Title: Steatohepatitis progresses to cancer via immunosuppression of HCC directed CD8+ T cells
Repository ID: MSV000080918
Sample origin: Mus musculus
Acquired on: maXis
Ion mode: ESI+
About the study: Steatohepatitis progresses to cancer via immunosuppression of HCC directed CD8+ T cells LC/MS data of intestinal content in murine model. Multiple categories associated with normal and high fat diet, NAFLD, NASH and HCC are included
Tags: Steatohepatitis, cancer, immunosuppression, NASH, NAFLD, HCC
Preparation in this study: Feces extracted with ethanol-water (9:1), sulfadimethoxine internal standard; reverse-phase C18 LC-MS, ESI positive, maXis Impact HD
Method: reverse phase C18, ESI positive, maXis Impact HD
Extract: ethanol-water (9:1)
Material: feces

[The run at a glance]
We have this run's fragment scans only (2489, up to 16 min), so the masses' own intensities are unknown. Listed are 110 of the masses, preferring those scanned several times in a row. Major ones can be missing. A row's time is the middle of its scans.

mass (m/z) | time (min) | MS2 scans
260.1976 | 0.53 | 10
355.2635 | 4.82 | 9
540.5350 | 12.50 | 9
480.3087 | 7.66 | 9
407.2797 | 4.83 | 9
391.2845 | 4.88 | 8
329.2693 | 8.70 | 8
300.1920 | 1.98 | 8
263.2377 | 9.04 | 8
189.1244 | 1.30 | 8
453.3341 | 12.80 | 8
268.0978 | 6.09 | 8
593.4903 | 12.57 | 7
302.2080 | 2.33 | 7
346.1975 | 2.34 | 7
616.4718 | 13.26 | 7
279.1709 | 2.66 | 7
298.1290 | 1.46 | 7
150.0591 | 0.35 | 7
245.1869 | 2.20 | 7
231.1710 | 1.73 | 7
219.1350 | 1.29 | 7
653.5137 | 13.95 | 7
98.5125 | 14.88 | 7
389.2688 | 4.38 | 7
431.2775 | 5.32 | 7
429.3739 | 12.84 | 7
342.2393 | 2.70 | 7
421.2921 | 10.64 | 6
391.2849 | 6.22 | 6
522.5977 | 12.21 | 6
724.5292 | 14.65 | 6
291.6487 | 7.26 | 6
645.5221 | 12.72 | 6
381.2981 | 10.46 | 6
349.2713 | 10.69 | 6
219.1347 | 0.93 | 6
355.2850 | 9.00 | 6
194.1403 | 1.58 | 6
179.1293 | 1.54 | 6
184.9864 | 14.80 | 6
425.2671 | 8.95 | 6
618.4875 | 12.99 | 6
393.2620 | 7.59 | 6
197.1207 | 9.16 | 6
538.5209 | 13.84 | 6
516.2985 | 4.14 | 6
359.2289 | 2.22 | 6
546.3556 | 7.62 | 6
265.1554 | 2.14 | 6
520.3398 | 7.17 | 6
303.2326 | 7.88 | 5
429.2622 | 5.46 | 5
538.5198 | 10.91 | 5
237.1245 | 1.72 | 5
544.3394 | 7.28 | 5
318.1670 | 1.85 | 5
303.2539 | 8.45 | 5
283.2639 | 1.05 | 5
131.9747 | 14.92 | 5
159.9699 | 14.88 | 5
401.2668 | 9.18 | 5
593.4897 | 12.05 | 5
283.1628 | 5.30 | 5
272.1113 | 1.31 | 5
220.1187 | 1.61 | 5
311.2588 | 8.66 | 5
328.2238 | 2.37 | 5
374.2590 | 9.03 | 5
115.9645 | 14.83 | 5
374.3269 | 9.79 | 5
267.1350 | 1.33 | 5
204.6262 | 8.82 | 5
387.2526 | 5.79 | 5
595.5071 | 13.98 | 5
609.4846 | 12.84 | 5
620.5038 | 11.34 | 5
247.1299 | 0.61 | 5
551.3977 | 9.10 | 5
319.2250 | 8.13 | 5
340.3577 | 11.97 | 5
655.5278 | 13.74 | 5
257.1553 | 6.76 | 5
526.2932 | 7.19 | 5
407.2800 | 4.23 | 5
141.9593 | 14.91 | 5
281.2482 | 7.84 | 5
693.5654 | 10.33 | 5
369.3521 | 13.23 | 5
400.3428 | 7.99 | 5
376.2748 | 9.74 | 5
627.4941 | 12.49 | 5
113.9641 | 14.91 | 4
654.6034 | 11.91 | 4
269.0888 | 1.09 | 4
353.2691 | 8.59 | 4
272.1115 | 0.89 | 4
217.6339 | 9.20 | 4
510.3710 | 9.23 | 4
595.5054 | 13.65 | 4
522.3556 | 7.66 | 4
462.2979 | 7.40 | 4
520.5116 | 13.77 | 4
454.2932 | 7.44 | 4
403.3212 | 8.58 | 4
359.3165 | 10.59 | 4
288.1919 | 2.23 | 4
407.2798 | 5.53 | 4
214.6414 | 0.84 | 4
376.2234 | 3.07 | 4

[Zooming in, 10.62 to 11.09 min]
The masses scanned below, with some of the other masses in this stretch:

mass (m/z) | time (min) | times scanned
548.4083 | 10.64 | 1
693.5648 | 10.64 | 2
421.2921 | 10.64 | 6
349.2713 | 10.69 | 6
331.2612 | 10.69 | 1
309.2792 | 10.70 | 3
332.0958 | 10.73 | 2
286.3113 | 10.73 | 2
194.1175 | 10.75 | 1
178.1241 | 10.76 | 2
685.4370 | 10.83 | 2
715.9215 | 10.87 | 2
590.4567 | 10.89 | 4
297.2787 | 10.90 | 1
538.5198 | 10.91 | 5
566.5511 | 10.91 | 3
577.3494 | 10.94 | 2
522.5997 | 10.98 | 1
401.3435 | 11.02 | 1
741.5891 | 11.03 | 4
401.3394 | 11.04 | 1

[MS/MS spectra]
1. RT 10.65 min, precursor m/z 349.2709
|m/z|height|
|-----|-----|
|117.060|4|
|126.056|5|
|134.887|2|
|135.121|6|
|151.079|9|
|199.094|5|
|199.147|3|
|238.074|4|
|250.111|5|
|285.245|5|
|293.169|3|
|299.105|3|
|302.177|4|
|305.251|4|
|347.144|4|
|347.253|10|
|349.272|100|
Best ion formula, uncertain: C22H37O3+. A better scan would help confirm this.

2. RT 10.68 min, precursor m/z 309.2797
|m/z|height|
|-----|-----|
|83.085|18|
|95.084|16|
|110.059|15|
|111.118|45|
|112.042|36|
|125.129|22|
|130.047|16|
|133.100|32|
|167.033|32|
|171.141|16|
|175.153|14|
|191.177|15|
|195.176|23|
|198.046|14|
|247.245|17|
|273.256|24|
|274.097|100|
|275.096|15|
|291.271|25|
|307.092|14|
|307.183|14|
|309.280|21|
Best ion formula, uncertain: C20H37O2+. Much of the strong signal is not assigned to this ion.

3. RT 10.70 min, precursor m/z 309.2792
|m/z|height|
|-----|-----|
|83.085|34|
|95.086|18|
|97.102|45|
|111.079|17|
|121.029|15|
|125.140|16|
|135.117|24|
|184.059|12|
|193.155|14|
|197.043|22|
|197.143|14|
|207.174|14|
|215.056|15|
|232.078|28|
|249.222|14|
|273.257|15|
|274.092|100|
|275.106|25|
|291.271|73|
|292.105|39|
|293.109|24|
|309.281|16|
Composition C20H37O2+; not identified further. Much of the strong signal is not assigned to this ion.

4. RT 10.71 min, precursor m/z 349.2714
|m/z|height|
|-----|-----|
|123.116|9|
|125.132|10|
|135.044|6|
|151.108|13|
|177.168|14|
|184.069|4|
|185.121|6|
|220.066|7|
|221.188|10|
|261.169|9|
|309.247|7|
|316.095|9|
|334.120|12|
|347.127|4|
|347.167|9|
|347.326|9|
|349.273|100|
Best ion formula, uncertain: C22H37O3+. A better scan would help confirm this.

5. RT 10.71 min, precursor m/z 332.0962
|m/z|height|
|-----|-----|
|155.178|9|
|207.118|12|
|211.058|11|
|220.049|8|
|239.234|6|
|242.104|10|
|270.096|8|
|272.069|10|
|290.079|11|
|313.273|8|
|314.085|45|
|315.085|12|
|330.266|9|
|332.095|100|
Likely formula C11H19NO9 ([M+Na]+, ion C11H19NNaO9+).

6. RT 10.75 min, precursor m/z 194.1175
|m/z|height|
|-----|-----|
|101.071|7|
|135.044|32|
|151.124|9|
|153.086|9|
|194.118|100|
Composition C11H16NO2+; not identified further.

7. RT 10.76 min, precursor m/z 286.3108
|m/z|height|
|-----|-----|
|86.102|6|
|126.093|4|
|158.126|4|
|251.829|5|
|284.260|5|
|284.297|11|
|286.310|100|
Best ion formula, uncertain: C18H40NO+.

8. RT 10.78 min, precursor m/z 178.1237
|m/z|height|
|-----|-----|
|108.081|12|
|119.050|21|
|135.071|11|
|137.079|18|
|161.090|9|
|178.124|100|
Best ion formula, uncertain: C11H16NO+. A better scan would help confirm this.

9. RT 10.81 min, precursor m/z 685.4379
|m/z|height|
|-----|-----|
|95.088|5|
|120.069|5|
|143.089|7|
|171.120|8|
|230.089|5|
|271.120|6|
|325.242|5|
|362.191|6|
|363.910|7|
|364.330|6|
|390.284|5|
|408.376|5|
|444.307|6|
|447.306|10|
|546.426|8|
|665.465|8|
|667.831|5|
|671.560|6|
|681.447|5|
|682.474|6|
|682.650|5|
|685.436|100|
Best ion formula, uncertain: C42H63NaO4P+. Another ion of the same compound would help confirm this.

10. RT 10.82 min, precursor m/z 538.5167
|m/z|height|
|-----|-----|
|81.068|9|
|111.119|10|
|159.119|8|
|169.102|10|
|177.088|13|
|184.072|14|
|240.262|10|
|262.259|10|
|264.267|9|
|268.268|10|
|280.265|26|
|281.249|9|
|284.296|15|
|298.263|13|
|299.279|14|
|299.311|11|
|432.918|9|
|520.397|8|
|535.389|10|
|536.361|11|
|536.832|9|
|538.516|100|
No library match. Formula: undetermined. Fragments with one fitting formula: 169.102 C13H13+.

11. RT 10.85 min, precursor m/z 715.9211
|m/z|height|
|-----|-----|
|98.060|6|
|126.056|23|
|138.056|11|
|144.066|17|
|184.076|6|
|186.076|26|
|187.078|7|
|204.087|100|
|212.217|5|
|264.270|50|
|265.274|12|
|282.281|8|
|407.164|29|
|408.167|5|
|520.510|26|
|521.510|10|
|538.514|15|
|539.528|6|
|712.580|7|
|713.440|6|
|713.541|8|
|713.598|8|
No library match. Formula: undetermined. Fragments with one fitting formula: 144.066 C6H10NO3+, 138.056 C7H8NO2+, 126.056 C6H8NO2+.

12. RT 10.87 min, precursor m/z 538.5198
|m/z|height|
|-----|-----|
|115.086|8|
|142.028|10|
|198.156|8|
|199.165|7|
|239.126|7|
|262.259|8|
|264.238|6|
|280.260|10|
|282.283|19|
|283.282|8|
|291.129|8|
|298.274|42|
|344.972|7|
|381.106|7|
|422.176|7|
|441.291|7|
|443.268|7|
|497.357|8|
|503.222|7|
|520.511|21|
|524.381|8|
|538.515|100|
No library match. Formula: undetermined. Losses from the precursor: H2O to 520.511. Fragments with one fitting formula: 115.086 C5H11N2O+.

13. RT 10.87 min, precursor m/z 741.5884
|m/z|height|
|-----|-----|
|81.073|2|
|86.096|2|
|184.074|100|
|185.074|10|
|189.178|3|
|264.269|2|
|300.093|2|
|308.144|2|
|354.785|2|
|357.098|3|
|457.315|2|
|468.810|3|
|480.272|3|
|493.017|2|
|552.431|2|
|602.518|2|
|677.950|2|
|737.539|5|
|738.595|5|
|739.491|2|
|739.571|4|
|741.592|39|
Best ion formula, uncertain: C42H82N2O6P+.

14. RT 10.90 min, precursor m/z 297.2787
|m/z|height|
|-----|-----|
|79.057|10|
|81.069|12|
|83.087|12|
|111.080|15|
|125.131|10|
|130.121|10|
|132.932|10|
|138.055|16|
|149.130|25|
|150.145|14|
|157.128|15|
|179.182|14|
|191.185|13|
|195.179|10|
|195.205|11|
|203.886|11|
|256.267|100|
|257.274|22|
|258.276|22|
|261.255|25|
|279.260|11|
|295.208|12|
Best ion formula, uncertain: C19H37O2+. Much of the strong signal is not assigned to this ion.

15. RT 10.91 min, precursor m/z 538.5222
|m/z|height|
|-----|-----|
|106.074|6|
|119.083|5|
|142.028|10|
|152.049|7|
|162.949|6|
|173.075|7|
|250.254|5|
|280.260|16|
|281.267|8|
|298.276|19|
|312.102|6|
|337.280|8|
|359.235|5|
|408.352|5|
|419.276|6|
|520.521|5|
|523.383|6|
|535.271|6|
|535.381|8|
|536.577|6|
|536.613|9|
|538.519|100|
Best ion formula, uncertain: C34H68NO3+. A better scan would help confirm this.

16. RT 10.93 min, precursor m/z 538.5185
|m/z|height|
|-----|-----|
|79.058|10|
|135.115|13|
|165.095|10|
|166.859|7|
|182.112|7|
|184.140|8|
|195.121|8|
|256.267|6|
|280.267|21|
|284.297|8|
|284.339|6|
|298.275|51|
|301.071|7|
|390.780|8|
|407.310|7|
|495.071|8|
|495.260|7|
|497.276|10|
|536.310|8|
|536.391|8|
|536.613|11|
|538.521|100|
Best ion formula, uncertain: C34H68NO3+.

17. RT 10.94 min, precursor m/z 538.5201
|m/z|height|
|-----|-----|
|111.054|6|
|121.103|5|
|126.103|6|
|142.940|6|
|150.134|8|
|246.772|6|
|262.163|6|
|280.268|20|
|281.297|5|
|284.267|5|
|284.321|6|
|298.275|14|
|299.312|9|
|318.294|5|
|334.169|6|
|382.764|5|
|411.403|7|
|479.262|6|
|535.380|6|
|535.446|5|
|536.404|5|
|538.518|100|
Best ion formula, uncertain: C34H68NO3+. A better scan would help confirm this.

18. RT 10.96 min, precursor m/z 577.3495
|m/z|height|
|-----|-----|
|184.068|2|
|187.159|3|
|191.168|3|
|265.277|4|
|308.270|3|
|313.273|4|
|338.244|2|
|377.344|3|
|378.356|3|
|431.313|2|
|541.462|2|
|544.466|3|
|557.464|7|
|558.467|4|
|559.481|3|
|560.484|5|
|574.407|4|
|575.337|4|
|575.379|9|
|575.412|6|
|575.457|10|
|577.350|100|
Best ion formula, uncertain: C34H50NaO6+. Another ion of the same compound would help confirm this.

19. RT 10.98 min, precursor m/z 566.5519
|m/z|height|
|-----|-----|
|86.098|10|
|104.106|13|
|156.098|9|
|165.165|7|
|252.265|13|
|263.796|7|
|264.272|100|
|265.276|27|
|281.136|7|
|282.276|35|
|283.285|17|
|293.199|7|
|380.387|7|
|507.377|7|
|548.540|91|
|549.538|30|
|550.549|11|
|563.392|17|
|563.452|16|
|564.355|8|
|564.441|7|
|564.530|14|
Composition C36H72NO3+; not identified further. Much of the strong signal is not assigned to this ion.

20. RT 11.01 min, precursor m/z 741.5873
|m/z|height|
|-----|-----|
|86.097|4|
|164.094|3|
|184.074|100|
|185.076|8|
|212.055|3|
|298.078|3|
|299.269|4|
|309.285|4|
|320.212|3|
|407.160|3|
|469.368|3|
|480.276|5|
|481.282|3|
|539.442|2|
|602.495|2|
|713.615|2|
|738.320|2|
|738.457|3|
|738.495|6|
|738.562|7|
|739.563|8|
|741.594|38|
Best ion formula, uncertain: C42H82N2O6P+.

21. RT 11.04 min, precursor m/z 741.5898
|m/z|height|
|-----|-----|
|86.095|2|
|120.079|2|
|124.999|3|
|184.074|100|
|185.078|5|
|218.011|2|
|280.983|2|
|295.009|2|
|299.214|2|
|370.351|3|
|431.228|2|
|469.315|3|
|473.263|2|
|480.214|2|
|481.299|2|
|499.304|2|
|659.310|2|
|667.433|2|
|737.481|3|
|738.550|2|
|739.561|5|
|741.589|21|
Best ion formula, uncertain: C42H82N2O6P+.

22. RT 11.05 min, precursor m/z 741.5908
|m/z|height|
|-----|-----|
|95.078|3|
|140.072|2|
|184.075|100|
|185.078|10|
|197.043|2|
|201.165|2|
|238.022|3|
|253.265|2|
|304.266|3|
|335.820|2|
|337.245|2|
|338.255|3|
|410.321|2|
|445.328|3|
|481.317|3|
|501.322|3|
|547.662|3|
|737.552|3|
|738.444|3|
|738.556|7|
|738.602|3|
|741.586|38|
Best ion formula, uncertain: C42H82N2O6P+.

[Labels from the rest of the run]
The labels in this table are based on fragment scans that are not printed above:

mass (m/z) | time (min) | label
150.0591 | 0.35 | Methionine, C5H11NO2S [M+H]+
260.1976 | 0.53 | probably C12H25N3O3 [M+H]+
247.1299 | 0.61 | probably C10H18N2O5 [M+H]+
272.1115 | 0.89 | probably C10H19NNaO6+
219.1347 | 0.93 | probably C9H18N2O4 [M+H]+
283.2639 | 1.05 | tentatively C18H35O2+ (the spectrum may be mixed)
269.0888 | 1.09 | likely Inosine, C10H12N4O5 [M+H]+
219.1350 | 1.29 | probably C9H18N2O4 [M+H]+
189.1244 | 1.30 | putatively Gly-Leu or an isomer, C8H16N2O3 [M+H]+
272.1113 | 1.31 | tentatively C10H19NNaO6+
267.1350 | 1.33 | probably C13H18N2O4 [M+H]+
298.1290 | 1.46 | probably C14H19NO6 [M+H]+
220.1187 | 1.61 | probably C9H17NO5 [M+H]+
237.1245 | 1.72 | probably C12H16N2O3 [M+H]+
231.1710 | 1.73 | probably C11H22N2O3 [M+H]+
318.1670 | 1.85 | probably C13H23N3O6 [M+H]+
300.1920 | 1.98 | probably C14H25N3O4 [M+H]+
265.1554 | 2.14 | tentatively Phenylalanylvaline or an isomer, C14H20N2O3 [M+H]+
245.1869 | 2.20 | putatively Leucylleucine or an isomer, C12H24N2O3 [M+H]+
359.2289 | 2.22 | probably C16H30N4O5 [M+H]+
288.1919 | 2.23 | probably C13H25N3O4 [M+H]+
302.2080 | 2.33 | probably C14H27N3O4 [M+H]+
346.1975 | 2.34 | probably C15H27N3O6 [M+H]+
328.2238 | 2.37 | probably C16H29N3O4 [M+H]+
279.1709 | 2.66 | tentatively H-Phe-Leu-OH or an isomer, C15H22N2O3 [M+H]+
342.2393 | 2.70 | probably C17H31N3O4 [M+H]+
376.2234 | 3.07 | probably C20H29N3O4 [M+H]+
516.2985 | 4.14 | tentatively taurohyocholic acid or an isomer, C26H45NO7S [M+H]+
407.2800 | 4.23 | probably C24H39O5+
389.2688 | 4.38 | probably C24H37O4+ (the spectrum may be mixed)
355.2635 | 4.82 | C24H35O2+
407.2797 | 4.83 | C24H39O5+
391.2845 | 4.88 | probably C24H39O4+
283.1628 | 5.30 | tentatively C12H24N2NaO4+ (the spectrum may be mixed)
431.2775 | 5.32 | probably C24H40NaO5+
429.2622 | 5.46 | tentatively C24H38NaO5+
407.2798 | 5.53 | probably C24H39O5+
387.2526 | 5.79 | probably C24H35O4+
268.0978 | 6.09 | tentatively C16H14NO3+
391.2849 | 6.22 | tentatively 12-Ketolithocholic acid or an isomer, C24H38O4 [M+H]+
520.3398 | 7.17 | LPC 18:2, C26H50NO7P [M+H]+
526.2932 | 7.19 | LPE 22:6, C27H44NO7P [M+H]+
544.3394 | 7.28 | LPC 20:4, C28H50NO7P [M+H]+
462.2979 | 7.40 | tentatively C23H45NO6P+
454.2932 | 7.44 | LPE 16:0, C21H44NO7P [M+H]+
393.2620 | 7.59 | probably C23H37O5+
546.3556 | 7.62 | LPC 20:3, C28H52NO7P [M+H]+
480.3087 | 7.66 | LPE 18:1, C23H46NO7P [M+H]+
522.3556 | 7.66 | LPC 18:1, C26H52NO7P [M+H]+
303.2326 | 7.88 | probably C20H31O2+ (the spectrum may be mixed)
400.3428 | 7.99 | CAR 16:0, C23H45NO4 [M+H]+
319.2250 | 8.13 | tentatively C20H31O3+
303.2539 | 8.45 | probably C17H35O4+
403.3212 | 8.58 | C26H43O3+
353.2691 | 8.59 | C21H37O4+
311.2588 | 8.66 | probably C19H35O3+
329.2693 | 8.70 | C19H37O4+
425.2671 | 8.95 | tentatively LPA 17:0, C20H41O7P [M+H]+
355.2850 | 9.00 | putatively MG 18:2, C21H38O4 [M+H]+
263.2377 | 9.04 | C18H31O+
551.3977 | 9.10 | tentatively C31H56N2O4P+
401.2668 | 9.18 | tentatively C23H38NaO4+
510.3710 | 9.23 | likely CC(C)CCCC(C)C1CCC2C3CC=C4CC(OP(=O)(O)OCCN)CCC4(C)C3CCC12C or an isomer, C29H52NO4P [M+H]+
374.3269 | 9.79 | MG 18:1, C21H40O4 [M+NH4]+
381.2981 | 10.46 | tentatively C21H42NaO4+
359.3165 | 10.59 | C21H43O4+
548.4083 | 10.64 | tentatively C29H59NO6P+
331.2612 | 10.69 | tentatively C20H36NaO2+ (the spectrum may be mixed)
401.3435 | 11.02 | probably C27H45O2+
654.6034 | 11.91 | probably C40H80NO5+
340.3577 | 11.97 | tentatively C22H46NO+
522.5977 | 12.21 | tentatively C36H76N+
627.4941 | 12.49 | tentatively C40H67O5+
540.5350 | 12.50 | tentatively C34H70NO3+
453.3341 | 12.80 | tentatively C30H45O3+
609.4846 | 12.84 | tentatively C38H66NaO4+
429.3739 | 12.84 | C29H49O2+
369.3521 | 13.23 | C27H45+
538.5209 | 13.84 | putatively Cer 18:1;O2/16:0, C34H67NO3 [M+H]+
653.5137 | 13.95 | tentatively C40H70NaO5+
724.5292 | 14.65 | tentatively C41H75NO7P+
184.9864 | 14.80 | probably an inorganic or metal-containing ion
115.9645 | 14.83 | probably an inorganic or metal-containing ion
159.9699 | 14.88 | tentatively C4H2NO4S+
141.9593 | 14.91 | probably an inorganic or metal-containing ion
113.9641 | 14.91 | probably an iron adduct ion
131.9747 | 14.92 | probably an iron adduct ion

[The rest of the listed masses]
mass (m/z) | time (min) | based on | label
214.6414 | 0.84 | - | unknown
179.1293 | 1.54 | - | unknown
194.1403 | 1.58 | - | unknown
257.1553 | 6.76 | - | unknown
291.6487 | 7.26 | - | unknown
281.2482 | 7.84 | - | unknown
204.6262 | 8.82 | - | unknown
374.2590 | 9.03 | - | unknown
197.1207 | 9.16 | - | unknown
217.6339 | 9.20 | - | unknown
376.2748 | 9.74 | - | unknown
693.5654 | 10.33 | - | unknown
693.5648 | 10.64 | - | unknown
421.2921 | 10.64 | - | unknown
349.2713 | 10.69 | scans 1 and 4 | tentatively C22H37O3+
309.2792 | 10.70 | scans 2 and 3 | tentatively C20H37O2+ (the spectrum may be mixed)
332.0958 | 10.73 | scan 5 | probably C11H19NO9 [M+Na]+
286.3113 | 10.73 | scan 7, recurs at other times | tentatively C18H40NO+ (perhaps background, or a peak's tail)
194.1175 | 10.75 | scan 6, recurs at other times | C11H16NO2+ (perhaps background, or a peak's tail)
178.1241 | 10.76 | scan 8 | tentatively C11H16NO+
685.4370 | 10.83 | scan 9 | tentatively C42H63NaO4P+
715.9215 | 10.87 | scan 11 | unknown
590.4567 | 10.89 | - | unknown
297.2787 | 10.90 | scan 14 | tentatively C19H37O2+ (the spectrum may be mixed)
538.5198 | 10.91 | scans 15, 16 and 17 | tentatively C34H68NO3+
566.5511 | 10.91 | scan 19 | probably C36H72NO3+ (the spectrum may be mixed)
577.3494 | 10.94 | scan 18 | tentatively C34H50NaO6+
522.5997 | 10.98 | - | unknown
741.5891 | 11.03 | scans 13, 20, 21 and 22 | tentatively C42H82N2O6P+
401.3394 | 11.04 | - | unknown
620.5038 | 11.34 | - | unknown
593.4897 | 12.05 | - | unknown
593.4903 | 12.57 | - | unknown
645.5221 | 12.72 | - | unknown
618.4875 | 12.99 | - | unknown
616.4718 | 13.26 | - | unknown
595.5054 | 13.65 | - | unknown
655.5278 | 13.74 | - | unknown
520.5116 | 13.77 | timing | probably [M+H-H2O]+ of the molecule that gives 538.5209 (putatively Cer 18:1;O2/16:0)
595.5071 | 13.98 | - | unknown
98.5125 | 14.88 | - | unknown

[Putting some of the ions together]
- At 13.84 min, 2 masses probably come from one molecule, putatively Cer 18:1;O2/16:0 (C34H67NO3): 538.5209 [M+H]+ and 520.5116 [M+H-H2O]+.